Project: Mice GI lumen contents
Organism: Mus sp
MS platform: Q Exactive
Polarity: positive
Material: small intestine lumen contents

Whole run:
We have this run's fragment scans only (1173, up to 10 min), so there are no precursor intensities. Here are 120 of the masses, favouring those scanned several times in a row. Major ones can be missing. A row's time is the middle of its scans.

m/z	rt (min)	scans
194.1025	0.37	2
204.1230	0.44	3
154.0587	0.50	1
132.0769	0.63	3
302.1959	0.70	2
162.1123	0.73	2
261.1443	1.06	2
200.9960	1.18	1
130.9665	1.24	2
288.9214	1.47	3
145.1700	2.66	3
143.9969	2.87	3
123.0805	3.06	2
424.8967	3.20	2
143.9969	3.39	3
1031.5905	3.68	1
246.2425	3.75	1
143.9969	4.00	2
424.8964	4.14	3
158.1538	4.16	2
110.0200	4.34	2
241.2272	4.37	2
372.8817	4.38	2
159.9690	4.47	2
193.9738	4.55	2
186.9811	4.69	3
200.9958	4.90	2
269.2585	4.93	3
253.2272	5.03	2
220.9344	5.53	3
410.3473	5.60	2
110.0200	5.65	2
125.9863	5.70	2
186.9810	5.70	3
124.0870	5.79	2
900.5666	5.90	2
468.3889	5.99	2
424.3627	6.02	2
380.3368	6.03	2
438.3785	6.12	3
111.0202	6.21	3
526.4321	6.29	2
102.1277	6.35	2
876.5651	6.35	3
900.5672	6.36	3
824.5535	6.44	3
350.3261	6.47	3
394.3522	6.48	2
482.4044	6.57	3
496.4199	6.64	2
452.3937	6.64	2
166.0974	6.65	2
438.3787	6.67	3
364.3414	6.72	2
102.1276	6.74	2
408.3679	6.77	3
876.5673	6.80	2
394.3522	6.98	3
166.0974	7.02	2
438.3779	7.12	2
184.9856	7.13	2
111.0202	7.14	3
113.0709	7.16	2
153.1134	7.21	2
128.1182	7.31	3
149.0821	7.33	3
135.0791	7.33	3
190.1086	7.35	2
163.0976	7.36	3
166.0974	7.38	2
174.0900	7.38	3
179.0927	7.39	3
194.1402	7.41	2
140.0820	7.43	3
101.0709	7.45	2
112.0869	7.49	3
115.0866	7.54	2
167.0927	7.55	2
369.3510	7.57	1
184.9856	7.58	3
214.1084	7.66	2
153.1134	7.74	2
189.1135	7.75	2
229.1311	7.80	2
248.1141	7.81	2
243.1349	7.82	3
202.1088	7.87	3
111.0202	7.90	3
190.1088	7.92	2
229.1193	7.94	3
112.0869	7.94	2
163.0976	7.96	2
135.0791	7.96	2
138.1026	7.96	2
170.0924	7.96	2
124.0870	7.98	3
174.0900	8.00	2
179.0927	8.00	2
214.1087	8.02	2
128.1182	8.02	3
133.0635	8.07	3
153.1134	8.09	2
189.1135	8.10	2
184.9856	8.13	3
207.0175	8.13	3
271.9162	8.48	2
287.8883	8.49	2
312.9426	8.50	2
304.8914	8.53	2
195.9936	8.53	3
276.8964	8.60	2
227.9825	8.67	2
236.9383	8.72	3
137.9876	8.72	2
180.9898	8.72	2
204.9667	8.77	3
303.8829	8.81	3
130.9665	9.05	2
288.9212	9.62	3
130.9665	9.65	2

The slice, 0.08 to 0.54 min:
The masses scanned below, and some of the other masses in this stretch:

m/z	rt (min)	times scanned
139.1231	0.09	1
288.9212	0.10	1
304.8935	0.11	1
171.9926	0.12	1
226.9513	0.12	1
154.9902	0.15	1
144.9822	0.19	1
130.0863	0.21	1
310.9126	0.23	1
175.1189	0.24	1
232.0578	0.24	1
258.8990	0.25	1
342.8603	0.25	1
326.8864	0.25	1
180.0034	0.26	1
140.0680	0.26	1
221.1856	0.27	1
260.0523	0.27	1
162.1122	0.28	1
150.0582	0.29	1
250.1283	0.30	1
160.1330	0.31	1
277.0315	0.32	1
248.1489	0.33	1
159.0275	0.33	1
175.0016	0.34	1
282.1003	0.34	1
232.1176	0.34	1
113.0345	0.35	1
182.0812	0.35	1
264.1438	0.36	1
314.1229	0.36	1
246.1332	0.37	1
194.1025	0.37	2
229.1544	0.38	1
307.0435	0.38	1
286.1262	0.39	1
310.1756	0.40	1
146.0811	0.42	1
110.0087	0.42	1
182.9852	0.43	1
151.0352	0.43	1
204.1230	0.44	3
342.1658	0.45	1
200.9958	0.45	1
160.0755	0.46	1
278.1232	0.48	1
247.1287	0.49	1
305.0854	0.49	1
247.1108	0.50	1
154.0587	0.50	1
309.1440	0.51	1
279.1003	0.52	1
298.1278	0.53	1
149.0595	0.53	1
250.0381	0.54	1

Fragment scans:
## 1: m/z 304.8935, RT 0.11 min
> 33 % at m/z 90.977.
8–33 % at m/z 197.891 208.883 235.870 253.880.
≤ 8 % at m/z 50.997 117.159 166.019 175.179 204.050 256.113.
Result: Reads as inorganic or metal-containing ion.

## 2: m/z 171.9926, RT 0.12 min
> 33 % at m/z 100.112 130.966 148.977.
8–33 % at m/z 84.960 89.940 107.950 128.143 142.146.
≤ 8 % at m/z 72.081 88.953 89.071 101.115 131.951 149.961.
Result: Reads as inorganic or metal-containing ion.

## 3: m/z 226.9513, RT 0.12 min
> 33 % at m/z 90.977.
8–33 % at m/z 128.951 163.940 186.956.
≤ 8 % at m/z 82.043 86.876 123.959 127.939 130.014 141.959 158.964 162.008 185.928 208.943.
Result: Reads as salt cluster ion.

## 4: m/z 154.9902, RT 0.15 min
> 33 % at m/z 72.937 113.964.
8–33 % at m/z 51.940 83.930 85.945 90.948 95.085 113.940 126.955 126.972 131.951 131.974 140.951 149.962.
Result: Reads as inorganic or metal-containing ion.

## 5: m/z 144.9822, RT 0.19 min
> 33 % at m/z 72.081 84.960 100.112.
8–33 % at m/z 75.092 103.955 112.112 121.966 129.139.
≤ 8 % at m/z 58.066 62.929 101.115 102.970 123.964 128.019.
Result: Reads as inorganic or metal-containing ion.

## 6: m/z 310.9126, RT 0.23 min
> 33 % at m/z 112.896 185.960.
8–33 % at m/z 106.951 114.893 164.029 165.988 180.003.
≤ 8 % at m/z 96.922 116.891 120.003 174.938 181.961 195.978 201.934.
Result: Reads as inorganic or metal-containing ion.

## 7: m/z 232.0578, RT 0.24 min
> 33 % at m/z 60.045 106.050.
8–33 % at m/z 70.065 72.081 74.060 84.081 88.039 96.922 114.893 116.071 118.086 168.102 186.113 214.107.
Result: C7H15KNO5+; most likely C7H15NO5 as [M+K]+. No structure assigned. Another ion of the same compound would help confirm this.
Peaks:
- 60.045 = C2H6NO+
- 70.065 = C4H8N+
- 72.081 = C4H10N+
- 74.060 = C3H8NO+
- 84.081 = C5H10N+
- 88.039 = C3H6NO2+
- 106.050 = C3H8NO3+
- 116.071 = C5H10NO2+
- 118.086 = C5H12NO2+

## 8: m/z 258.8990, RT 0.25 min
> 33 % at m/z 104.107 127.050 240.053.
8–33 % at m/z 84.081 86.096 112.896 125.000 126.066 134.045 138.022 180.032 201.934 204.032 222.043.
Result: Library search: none. Formula: undetermined.

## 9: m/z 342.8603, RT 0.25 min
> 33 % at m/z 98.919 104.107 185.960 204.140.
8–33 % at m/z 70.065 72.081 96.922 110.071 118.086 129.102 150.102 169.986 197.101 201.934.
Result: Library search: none. Formula: undetermined. By mass alone: 129.102 C6H13N2O+, 118.086 C5H12NO2+, 110.071 C5H8N3+, 104.107 C5H14NO+, 72.081 C4H10N+, 70.065 C4H8N+.

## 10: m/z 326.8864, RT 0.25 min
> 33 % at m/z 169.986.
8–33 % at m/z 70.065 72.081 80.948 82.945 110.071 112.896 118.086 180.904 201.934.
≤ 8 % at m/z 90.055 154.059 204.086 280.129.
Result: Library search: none. Formula: undetermined. By mass alone: 118.086 C5H12NO2+, 110.071 C5H8N3+, 90.055 C3H8NO2+, 72.081 C4H10N+, 70.065 C4H8N+.

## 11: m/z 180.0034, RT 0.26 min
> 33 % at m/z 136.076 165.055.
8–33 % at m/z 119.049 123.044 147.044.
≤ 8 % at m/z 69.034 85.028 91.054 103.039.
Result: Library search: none. Formula: undetermined.

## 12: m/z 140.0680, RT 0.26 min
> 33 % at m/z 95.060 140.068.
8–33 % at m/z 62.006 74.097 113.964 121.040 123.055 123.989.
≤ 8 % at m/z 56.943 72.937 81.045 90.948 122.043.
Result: Ion formula C5H11NNaO2+; adduct and structure open. Another ion of the same compound would help confirm this. Much of the strong signal is not assigned to this ion.

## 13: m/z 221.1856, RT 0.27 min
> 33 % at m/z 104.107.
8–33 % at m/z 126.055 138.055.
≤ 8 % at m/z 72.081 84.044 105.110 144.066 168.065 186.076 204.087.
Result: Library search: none. Candidate ion formulas, none certain: C10H25N2O3+ 0.11. By mass alone: 104.107 C5H14NO+, 72.081 C4H10N+.

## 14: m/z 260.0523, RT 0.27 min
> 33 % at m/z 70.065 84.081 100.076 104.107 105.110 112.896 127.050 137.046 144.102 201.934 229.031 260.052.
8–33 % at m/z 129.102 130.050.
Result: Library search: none. Candidate ion formulas, none certain: C9H14N3O2S2+ 0.10. By mass alone: 137.046 C5H5N4O+, 130.050 C5H8NO3+, 127.050 C5H7N2O2+, 104.107 C5H14NO+, 100.076 C5H10NO+, 70.065 C4H8N+.

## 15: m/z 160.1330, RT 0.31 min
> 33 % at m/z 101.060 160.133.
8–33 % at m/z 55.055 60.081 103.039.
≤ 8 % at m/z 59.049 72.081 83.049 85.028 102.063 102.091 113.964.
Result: [M]+ of C8H18NO2; best candidate, uncertain: (2-hydroxy-4-oxopentyl)-trimethylazanium, CC(=O)CC(O)C[N+](C)(C)C. Likely class: Organonitrogen compounds.
Peaks:
- 55.055 = C4H7+
- 60.081 = C3H10N+
- 83.049 = C5H7O+
- 101.060 = C5H9O2+ (loss of C3H9N)
- 102.091 = C5H12NO+ (loss of C3H6O)
- 160.133 = precursor
Chance of each structure:
- (2-hydroxy-4-oxopentyl)-trimethylazanium, CC(=O)CC(O)C[N+](C)(C)C as [M]+ 56%
- 4-aminovaleric acid betaine, CC(CCC(=O)[O-])[N+](C)(C)C as [M+H]+ 4%
- not listed 40%

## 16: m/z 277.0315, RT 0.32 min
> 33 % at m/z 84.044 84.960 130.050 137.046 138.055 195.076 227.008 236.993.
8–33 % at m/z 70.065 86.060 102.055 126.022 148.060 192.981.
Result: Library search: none. Formula: undetermined. By mass alone: 148.060 C5H10NO4+, 137.046 C5H5N4O+, 130.050 C5H8NO3+, 102.055 C4H8NO2+, 86.060 C4H8NO+, 84.044 C4H6NO+, 70.065 C4H8N+.

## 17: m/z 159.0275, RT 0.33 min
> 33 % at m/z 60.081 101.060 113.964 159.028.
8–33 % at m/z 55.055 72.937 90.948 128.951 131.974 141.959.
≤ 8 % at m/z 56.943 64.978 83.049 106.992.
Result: Reads as inorganic or metal-containing ion.

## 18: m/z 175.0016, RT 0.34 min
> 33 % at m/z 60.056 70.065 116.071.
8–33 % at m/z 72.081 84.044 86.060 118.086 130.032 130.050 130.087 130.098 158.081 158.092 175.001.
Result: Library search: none. Formula: undetermined.

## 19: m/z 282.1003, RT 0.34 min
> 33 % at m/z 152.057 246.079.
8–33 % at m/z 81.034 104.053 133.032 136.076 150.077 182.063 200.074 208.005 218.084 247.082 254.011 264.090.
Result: C10H20NO6S+; most likely C10H19NO6S as [M+H]+. No structure assigned. This scan alone may not settle the call.
Peaks:
- 81.034 = C5H5O+
- 104.053 = C4H10NS+
- 133.032 = C5H9O2S+
- 136.076 = C8H10NO+
- 182.063 = C9H12NOS+
- 200.074 = C9H14NO2S+
- 218.084 = C9H16NO3S+ (loss of CH2O2 + H2O)
- 246.079 = C10H16NO4S+ (loss of 2 H2O)
- 264.090 = C10H18NO5S+ (loss of H2O)

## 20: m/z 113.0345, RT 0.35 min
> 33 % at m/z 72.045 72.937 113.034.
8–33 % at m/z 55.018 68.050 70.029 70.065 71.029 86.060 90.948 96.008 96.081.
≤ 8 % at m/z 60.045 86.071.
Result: Ion formula C4H5N2O2+; adduct and structure open. Much of the strong signal is not assigned to this ion.

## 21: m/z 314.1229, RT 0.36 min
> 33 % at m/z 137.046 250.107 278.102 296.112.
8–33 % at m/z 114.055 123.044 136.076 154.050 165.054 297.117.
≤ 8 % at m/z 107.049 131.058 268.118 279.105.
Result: C14H20NO7+; most likely C14H19NO7 as [M+H]+. No structure assigned. Likely class: Carboxylic acids and derivatives.
Peaks:
- 107.049 = C7H7O+
- 114.055 = C5H8NO2+
- 123.044 = C7H7O2+
- 136.076 = C8H10NO+
- 154.050 = C7H8NO3+
- 165.054 = C9H9O3+
- 250.107 = C13H16NO4+ (loss of CH2O2 + H2O)
- 268.118 = C13H18NO5+ (loss of CH2O2)
- 278.102 = C14H16NO5+ (loss of 2 H2O)
- 296.112 = C14H18NO6+ (loss of H2O)
Chance of each structure for C14H19NO7 [M+H]+:
- O=C(O)C(Cc1ccc(O)cc1)NCC1(O)OCC(O)C1O (in silico) 13%
- O=C(O)C(Cc1ccc(O)cc1)NCC(=O)C(O)C(O)CO (in silico) 6%
- not listed 81%

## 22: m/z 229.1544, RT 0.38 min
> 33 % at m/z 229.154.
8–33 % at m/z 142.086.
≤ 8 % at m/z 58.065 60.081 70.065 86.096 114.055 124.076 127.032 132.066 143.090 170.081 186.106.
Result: Likely Tmap, CC(C(=O)N1CCCC1C(=O)[O-])[N+](C)(C)C (C11H21N2O3, [M]+). Likely class: Carboxylic acids and derivatives.
Peaks:
- 58.065 = C3H8N+
- 60.081 = C3H10N+ protonated trimethylamine
- 70.065 = C4H8N+ pyrrolinium (proline/pyrrolidine immonium)
- 86.096 = C5H12N+
- 114.055 = C5H8NO2+
- 124.076 = C7H10NO+
- 132.066 = C5H10NO3+ (loss of C6H11N)
- 142.086 = C7H12NO2+ (loss of C4H9NO)
- 170.081 = C8H12NO3+ (loss of C3H9N)
- 229.154 = precursor
Chance of each structure for C11H20N2O3 [M]+:
- Tmap, CC(C(=O)N1CCCC1C(=O)[O-])[N+](C)(C)C 70%
- not listed 30%

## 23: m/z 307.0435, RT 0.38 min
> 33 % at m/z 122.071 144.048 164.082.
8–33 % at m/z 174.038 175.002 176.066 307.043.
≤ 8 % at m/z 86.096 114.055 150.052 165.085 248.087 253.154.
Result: Likely Inosine, O=c1nc[nH]c2c1ncn2C1OC(CO)C(O)C1O (C10H12N4O5, [M+K]+).
Peaks:
- 122.071 = C6H8N3+
- 164.082 = C8H10N3O+
- 174.038 = C4H6N4O4+•
- 175.002 = C5H4KN4O+
- 176.066 = C5H10N3O4+
- 307.043 = precursor
Chance of each structure for C10H12N4O5 [M+K]+:
- Inosine, O=c1nc[nH]c2c1ncn2C1OC(CO)C(O)C1O 84%
- not listed 16%

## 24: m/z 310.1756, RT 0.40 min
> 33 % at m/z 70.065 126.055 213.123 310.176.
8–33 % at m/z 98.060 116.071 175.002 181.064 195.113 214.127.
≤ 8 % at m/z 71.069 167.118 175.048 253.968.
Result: Likely Pro-Pro-Pro, O=C(O)C1CCCN1C(=O)C1CCCN1C(=O)C1CCCN1 or a close isomer (C15H23N3O4, [M+H]+). Likely class: Polypeptides.
Peaks:
- 70.065 = C4H8N+
- 98.060 = C5H8NO+
- 116.071 = C5H10NO2+
- 126.055 = C6H8NO2+
- 167.118 = C9H15N2O+
- 181.064 = C13H9O+
- 195.113 = C10H15N2O2+
- 213.123 = C10H17N2O3+ (loss of C5H7NO)
- 310.176 = precursor

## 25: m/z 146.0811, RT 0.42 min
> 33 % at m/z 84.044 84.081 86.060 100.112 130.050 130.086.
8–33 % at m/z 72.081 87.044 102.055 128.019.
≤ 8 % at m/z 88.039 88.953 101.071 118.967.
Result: Likely 4-acetamidobutanoate, CC(=O)NCCCC(=O)O (C6H11NO3, [M+H]+). Likely class: Carboxylic acids and derivatives.
Peaks:
- 72.081 = C4H10N+ (loss of C2H2O3)
- 84.044 = C4H6NO+ (loss of C2H6O2)
- 84.081 = C5H10N+ (loss of CH2O3)
- 86.060 = C4H8NO+ from *CCNC(C)=O
- 87.044 = C4H7O2+ from *CCCC(=O)O
- 88.039 = C3H6NO2+ (loss of C3H6O)
- 102.055 = C4H8NO2+ (loss of C2H4O)
- 130.050 = C5H8NO3+ (loss of CH4)
Chance of each structure for C6H11NO3 [M+H]+:
- 4-acetamidobutanoate, CC(=O)NCCCC(=O)O 80%
- not listed 20%

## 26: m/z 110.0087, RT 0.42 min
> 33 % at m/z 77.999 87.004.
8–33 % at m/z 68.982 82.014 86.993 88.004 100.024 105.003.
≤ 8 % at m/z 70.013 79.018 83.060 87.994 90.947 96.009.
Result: Reads as magnesium adduct ion (MgC3H4NO2+).

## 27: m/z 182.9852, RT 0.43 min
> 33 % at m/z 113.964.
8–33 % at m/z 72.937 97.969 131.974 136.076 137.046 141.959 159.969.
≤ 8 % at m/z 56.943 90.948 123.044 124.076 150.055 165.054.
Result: Reads as inorganic or metal-containing ion.

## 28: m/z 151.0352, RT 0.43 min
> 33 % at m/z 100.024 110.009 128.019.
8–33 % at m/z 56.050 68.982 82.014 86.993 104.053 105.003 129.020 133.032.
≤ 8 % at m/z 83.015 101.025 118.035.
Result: Reads as magnesium adduct ion (MgC5H7N2O2+). This scan alone may not settle the call.

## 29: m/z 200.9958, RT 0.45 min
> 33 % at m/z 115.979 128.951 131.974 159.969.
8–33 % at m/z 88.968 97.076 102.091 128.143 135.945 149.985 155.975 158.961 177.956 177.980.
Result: Reads as inorganic or metal-containing ion.

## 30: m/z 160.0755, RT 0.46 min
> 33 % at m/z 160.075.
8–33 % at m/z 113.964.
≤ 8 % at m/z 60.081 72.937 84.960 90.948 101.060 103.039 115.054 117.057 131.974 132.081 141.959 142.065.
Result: Ion formula C10H10NO+; adduct and structure open.

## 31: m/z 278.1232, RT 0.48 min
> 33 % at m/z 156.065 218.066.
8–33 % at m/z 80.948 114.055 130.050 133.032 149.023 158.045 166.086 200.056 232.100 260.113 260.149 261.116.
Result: C11H20NO7+; most likely C11H19NO7 as [M+H]+. No structure assigned. Likely class: Carboxylic acids and derivatives.
Peaks:
- 114.055 = C5H8NO2+
- 130.050 = C5H8NO3+
- 149.023 = C8H5O3+
- 156.065 = C7H10NO3+
- 158.045 = C6H8NO4+
- 166.086 = C9H12NO2+
- 200.056 = C8H10NO5+
- 218.066 = C8H12NO6+ (loss of C3H8O)
- 260.113 = C11H18NO6+ (loss of H2O)

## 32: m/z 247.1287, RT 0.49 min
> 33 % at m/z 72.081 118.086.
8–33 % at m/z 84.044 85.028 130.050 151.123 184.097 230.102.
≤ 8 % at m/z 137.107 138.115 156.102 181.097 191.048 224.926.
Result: [M+H]+ of C10H18N2O5; best candidate, uncertain: gamma-glutamylvaline, CC(C)C(NC(=O)CCC(N)C(=O)O)C(=O)O. Likely class: Carboxylic acids and derivatives.
Peaks:
- 72.081 = C4H10N+
- 84.044 = C4H6NO+
- 85.028 = C4H5O2+
- 118.086 = C5H12NO2+
- 130.050 = C5H8NO3+
- 137.107 = C8H13N2+
- 151.123 = C9H15N2+ (loss of CH4O5)
- 156.102 = C8H14NO2+ (loss of C2H5NO3)
- 181.097 = C9H13N2O2+
- 184.097 = C9H14NO3+ (loss of CH5NO2)
- 230.102 = C10H16NO5+ (loss of NH3)
Chance of each structure for C10H18N2O5 [M+H]+:
- gamma-glutamylvaline, CC(C)C(NC(=O)CCC(N)C(=O)O)C(=O)O 69%
- 2-amino-5-[[(1S)-1-carboxybutyl]amino]-5-oxopentanoic acid, CCCC(NC(=O)CCC(N)C(=O)O)C(=O)O 4%
- not listed 27%

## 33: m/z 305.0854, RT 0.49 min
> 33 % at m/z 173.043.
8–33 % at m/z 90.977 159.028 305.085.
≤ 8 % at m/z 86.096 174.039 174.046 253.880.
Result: C11H14N4NaO5+; most likely C11H14N4O5 as [M+Na]+. No structure assigned.
Peaks:
- 159.028 = C5H4N4NaO+
- 173.043 = C6H6N4NaO+
- 174.039 = C6H8NO5+
- 305.085 = precursor
Chance of each structure for C11H14N4O5 [M+Na]+:
- 1-Methylinosine, Cn1cnc2c(ncn2C2OC(CO)C(O)C2O)c1=O 8%
- 6-O-methylinosine, COc1ncnc2c1ncn2C1OC(CO)C(O)C1O 3%
- not listed 89%

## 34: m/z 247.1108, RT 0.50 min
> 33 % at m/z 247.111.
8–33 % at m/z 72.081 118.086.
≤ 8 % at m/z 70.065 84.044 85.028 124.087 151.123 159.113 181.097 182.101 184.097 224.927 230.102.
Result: Tentative composition C10H19N2O3S+.
Peaks:
- 70.065 = C4H8N+
- 72.081 = C4H10N+
- 84.044 = C4H6NO+
- 85.028 = C4H5O2+
- 118.086 = C5H12NO2+
- 151.123 = C9H15N2+ (loss of CH4O3S)
- 159.113 = C7H15N2O2+ (loss of C3H4OS)
- 181.097 = C9H13N2O2+
- 184.097 = C9H14NO3+ (loss of CH5NS)
- 247.111 = precursor

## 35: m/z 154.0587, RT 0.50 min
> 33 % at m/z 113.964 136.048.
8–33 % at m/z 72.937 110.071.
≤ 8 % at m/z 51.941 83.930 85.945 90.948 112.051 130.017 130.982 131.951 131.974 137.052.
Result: Likely Creatine, CN(CC(=O)O)C(=N)N (C4H9N3O2, [M+Na]+). Likely class: Carboxylic acids and derivatives. Another ion of the same compound would help confirm this.
Peaks:
- 112.051 = C4H6N3O+
- 136.048 = C4H7N3NaO+ (loss of H2O)

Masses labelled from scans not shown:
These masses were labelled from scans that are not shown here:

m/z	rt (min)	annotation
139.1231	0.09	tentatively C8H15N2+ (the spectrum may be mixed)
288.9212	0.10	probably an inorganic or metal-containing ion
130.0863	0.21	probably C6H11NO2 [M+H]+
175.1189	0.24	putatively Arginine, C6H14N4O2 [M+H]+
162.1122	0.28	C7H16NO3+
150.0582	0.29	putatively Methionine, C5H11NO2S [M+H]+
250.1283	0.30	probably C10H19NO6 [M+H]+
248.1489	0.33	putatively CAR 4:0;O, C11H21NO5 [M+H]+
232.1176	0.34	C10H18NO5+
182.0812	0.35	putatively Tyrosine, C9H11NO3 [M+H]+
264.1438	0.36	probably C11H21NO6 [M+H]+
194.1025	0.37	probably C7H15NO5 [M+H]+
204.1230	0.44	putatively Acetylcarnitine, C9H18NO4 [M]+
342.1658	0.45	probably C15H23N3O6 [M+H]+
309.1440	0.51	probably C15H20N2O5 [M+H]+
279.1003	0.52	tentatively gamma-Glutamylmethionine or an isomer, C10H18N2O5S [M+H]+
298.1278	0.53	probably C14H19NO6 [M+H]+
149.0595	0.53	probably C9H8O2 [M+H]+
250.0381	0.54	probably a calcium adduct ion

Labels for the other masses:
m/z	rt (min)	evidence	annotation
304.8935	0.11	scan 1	probably an inorganic or metal-containing ion
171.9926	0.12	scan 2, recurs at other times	probably an inorganic or metal-containing ion (perhaps background, or a peak's tail)
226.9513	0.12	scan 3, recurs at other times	probably a salt cluster ion (perhaps background, or a peak's tail)
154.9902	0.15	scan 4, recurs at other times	probably an inorganic or metal-containing ion (perhaps background, or a peak's tail)
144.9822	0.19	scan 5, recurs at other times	probably an inorganic or metal-containing ion (perhaps background, or a peak's tail)
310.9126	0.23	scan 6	probably an inorganic or metal-containing ion
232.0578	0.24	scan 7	probably C7H15NO5 [M+K]+
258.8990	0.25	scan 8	no label
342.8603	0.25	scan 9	no label
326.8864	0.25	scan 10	no label
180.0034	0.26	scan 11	no label
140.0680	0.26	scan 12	probably C5H11NNaO2+ (the spectrum may be mixed)
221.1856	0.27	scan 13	no label
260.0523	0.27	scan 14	no label
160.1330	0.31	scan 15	tentatively (2-hydroxy-4-oxopentyl)-trimethylazanium, C8H18NO2 [M]+
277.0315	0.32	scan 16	no label
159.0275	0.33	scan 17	probably an inorganic or metal-containing ion
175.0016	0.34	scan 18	no label
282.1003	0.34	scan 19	probably C10H19NO6S [M+H]+
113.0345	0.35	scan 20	probably C4H5N2O2+ (the spectrum may be mixed)
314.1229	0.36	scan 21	probably C14H19NO7 [M+H]+
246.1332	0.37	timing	probably [M+H-H2O]+ of the molecule that gives 264.1438 (C11H21NO6)
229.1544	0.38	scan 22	likely Tmap, C11H21N2O3 [M]+
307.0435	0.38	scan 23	likely Inosine, C10H12N4O5 [M+K]+
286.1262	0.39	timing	probably [M+Na]+ of the molecule that gives 264.1438 (C11H21NO6)
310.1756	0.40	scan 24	likely Pro-Pro-Pro or an isomer, C15H23N3O4 [M+H]+
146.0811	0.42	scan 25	likely 4-acetamidobutanoate, C6H11NO3 [M+H]+
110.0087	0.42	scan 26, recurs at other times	probably a magnesium adduct ion (perhaps background, or a peak's tail)
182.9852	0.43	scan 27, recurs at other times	probably an inorganic or metal-containing ion (perhaps background, or a peak's tail)
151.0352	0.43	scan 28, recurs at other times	probably a magnesium adduct ion (perhaps background, or a peak's tail)
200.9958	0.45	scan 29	probably an inorganic or metal-containing ion
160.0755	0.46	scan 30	probably C10H10NO+
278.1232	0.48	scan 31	probably C11H19NO7 [M+H]+
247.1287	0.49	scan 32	tentatively gamma-glutamylvaline, C10H18N2O5 [M+H]+
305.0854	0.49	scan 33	probably C11H14N4O5 [M+Na]+
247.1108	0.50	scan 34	tentatively C10H19N2O3S+
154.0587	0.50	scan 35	likely Creatine, C4H9N3O2 [M+Na]+

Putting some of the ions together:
- At 0.36 min, 3 masses probably come from one molecule, C11H21NO6: 264.1438 [M+H]+, 286.1262 [M+Na]+ and 246.1332 [M+H-H2O]+.